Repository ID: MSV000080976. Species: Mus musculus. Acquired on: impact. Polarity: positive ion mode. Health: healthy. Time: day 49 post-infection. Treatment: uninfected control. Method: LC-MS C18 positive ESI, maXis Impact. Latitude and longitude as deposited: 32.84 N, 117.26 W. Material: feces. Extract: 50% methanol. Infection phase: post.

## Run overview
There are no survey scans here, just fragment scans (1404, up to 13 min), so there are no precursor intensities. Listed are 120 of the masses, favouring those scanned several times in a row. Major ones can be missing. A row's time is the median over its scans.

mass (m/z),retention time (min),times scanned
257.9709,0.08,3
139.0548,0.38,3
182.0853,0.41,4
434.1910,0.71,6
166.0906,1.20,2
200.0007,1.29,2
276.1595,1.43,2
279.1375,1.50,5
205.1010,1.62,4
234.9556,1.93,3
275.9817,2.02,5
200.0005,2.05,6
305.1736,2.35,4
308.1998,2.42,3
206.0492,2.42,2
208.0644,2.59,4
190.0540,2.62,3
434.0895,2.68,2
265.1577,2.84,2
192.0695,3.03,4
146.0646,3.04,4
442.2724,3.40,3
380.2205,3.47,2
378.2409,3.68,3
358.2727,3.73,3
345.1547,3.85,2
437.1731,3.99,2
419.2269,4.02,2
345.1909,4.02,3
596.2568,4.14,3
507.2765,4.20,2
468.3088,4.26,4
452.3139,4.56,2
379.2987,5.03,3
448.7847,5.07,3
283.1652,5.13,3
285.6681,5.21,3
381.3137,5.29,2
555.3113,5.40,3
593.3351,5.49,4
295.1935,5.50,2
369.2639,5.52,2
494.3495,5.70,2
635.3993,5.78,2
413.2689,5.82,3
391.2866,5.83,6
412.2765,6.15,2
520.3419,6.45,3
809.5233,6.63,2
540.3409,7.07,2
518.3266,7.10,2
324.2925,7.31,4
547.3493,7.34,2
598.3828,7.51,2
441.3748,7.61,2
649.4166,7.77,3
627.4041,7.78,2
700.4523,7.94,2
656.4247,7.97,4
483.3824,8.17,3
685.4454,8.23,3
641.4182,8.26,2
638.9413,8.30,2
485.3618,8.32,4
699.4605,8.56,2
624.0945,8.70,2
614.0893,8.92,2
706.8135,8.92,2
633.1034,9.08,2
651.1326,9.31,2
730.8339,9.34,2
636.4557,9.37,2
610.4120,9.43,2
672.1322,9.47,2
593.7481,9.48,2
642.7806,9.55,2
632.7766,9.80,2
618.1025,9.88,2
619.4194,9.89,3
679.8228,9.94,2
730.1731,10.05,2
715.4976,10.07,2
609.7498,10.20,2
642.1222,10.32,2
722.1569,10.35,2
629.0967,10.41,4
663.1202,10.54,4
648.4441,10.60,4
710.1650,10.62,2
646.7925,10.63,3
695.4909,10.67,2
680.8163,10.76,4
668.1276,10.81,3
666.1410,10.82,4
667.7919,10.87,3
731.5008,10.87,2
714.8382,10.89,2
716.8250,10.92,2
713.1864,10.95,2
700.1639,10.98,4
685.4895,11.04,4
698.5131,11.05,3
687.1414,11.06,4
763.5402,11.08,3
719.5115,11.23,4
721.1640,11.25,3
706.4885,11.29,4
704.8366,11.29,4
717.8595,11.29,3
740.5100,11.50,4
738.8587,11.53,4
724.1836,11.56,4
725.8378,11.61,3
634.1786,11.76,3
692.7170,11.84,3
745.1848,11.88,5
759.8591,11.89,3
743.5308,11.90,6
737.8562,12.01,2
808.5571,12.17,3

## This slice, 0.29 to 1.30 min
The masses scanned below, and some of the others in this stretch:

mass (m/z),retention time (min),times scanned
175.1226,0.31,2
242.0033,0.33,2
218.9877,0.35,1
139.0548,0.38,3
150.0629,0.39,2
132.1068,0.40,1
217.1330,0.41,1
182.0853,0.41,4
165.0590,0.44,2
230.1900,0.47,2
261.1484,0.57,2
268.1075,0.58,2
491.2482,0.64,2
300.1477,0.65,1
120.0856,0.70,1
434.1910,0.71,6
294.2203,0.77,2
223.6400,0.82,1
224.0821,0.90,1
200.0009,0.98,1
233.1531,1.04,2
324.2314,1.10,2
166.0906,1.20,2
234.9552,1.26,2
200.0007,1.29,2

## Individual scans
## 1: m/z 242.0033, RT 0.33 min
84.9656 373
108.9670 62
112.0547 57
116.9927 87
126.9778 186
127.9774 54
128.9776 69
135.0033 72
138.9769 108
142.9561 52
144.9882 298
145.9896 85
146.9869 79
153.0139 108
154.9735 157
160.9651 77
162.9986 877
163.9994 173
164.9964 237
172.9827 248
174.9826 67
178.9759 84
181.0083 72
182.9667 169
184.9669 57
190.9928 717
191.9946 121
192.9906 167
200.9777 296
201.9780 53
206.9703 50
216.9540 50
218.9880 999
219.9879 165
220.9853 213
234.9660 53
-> Likely inorganic or metal-containing ion. Confidence 0.80.

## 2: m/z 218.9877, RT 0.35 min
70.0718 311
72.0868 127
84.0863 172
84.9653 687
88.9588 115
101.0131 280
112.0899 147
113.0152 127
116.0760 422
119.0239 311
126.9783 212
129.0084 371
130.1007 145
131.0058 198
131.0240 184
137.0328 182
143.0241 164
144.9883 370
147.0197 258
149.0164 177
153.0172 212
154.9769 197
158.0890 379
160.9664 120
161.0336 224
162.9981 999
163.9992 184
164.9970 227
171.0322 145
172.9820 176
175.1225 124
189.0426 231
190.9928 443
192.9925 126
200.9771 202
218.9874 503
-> Mass differences fit H2O to 200.9771, CO to 190.9928, CH2O2 to 172.9820, C2H2O3 to 144.9883.

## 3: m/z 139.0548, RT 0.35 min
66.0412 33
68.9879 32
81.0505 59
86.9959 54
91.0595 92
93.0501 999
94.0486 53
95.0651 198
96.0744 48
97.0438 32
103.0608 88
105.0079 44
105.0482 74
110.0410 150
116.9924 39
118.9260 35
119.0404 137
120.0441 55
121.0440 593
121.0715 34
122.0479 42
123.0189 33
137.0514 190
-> Formula candidates: C3H11N2O2S+ 0.38. Mass differences fit H2O to 121.0440, CO2 to 95.0651, CH2O2 to 93.0501.

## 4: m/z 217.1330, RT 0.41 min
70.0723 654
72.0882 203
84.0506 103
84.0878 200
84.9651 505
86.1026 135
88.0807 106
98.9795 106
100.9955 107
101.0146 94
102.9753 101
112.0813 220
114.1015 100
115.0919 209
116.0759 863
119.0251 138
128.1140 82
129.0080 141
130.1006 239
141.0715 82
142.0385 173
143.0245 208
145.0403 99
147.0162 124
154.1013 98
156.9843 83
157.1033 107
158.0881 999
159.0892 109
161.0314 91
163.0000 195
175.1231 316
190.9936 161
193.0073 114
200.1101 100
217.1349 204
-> Mass differences fit C2H2O to 175.1231.

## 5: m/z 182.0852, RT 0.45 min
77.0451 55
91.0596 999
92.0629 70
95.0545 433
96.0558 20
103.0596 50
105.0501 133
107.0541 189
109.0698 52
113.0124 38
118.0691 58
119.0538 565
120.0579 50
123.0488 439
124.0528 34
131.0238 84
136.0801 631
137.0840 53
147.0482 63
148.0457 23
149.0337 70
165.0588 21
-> Formula candidates: C6H16NO3S+ 0.85. Top candidate: [M+H]+ of C6H15NO3S. Assuming C6H16NO3S+: fragments: 147.0482 C6H11O2S+, 136.0801 C5H14NOS+, 123.0488 C4H11O2S+, 119.0538 C5H11OS+, 118.0691 C5H12NS+, 107.0541 C4H11OS+, 103.0596 C5H11S+, 91.0596 C4H11S+. Mass differences fit CH2O2 to 136.0801, C2H5NO2 to 107.0541.

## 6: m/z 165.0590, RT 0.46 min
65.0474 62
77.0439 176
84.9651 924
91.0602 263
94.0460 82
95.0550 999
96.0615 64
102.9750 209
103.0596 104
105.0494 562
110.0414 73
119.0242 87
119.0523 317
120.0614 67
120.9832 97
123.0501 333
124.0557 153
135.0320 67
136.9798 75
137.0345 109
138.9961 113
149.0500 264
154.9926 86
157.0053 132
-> Likely inorganic or metal-containing ion. A better scan would help confirm this. Confidence 0.75.

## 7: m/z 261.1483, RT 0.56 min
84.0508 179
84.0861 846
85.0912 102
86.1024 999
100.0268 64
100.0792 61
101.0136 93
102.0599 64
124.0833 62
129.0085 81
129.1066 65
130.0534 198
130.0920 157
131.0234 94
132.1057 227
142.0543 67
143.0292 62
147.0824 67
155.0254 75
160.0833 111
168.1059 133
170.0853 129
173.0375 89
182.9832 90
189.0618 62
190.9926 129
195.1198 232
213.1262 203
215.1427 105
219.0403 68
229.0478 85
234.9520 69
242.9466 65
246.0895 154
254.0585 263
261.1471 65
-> Ion formula probably C11H21N2O5+. A better scan would help confirm this. Some main peaks are unassigned, so the spectrum may be mixed.

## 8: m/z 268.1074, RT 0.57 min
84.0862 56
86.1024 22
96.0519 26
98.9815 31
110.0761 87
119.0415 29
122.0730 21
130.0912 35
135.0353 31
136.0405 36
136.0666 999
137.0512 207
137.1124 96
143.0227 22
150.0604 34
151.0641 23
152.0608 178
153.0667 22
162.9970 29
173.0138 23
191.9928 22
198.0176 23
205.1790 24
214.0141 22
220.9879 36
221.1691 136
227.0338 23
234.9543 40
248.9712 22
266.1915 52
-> Ion formula probably C10H14N5O4+. A better scan would help confirm this. Some main peaks are unassigned, so the spectrum may be mixed.

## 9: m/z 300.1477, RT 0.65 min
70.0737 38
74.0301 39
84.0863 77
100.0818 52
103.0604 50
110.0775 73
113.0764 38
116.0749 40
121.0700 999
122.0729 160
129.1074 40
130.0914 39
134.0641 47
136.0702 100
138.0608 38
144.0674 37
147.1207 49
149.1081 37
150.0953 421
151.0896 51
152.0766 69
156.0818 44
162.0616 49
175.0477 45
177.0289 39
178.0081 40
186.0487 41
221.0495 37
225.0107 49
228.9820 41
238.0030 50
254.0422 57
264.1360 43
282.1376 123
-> Ion formula probably C14H22NO6+. A better scan would help confirm this.

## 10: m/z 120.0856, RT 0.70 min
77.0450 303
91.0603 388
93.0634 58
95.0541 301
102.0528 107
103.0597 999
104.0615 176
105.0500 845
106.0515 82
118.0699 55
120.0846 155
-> Ion formula probably C5H14NS+. The call may need more than this one scan. Some main peaks are unassigned, so the spectrum may be mixed.

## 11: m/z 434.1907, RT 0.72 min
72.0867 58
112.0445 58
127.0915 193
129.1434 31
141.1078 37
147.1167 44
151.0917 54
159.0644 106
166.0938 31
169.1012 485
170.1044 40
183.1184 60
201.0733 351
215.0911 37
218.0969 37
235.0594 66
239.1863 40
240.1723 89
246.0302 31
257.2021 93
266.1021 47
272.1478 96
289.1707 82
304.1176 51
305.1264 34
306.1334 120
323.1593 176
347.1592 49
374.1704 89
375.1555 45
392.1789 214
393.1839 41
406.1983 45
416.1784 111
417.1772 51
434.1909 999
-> Ion C17H32N5O4S2+, likely [M+H]+ of C17H31N5O4S2; structure open. Confidence 0.83.
Peak assignments:
  147.1167: C11H15+
  151.0917: C5H15N2OS+
  169.1012: C13H13+
  183.1184: C14H15+
  201.0733: C13H13S+
  215.0911: C14H15S+
  240.1723: C12H22N3O2+
  246.0302: C6H8N5O4S+
  289.1707: C12H25N4O2S+
  304.1176: C12H22N3O2S2+
  305.1264: C14H25O3S2+
  306.1334: C12H24N3O2S2+
  323.1593: C12H27N4O2S2+
  347.1592: C14H27N4O2S2+
  374.1704: C15H28N5O2S2+
  375.1555: C15H27N4O3S2+
  392.1789: C15H30N5O3S2+
  406.1983: C16H32N5O3S2+
  416.1784: C17H30N5O3S2+
  434.1909: precursor

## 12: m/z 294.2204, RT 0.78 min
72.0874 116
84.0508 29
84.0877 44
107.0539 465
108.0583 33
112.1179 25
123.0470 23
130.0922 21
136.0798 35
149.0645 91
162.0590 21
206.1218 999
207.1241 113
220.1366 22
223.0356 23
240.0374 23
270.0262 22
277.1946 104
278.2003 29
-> Ion formula probably C16H28N3O2+. Some main peaks are unassigned, so the spectrum may be mixed.

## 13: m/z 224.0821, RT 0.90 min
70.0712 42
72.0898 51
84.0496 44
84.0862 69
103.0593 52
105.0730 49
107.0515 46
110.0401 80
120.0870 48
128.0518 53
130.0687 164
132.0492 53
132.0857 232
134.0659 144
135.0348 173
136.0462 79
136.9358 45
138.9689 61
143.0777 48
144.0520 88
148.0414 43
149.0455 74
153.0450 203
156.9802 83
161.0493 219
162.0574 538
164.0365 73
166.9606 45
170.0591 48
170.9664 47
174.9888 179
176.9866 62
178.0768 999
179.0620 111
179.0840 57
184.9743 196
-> Mass differences fit CH3NO to 179.0620, CH2O2 to 178.0768.

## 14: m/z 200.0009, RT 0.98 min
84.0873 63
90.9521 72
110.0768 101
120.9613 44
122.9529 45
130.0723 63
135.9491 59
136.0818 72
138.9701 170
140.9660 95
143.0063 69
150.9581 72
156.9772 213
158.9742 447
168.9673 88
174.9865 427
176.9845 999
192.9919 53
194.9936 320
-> Likely inorganic or metal-containing ion. Confidence 0.80.

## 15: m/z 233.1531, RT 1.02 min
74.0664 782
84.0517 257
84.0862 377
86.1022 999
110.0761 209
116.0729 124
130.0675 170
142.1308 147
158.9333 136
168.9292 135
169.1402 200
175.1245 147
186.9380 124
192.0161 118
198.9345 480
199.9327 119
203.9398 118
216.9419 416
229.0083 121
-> Ion formula probably C10H21N2O4+. A better scan would help confirm this. Some main peaks are unassigned, so the spectrum may be mixed.

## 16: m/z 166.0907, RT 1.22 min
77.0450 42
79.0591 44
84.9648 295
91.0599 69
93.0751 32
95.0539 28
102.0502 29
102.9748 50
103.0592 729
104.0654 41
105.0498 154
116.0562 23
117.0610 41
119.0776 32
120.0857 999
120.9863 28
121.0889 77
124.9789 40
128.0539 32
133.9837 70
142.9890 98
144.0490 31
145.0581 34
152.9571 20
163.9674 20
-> Formula candidates: C6H16NO2S+ 0.30. Mass differences fit CH2O2 to 120.0857.

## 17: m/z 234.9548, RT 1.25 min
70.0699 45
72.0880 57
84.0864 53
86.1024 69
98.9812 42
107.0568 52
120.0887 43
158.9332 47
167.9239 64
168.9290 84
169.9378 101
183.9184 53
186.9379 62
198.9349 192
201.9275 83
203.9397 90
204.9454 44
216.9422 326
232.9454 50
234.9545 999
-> Likely inorganic or metal-containing ion. Confidence 0.80.

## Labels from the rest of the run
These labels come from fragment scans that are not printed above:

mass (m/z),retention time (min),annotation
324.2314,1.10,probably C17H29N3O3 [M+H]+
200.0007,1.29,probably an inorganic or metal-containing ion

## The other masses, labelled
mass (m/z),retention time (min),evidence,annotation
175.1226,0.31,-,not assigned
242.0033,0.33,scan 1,probably an inorganic or metal-containing ion
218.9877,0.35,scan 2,not assigned
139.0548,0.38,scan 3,not assigned
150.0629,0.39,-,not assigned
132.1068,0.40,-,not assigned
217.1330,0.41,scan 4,not assigned
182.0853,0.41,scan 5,not assigned
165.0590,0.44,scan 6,probably an inorganic or metal-containing ion
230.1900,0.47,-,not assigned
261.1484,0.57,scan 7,tentatively C11H21N2O5+ (the spectrum may be mixed)
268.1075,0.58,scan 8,tentatively C10H14N5O4+ (the spectrum may be mixed)
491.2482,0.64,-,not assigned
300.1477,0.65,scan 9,tentatively C14H22NO6+
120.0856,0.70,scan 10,tentatively C5H14NS+ (the spectrum may be mixed)
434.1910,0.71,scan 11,probably C17H31N5O4S2 [M+H]+
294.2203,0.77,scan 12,tentatively C16H28N3O2+ (the spectrum may be mixed)
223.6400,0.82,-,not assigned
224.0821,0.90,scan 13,not assigned
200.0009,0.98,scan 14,probably an inorganic or metal-containing ion
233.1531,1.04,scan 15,tentatively C10H21N2O4+ (the spectrum may be mixed)
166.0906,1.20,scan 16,not assigned
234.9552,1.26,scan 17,probably an inorganic or metal-containing ion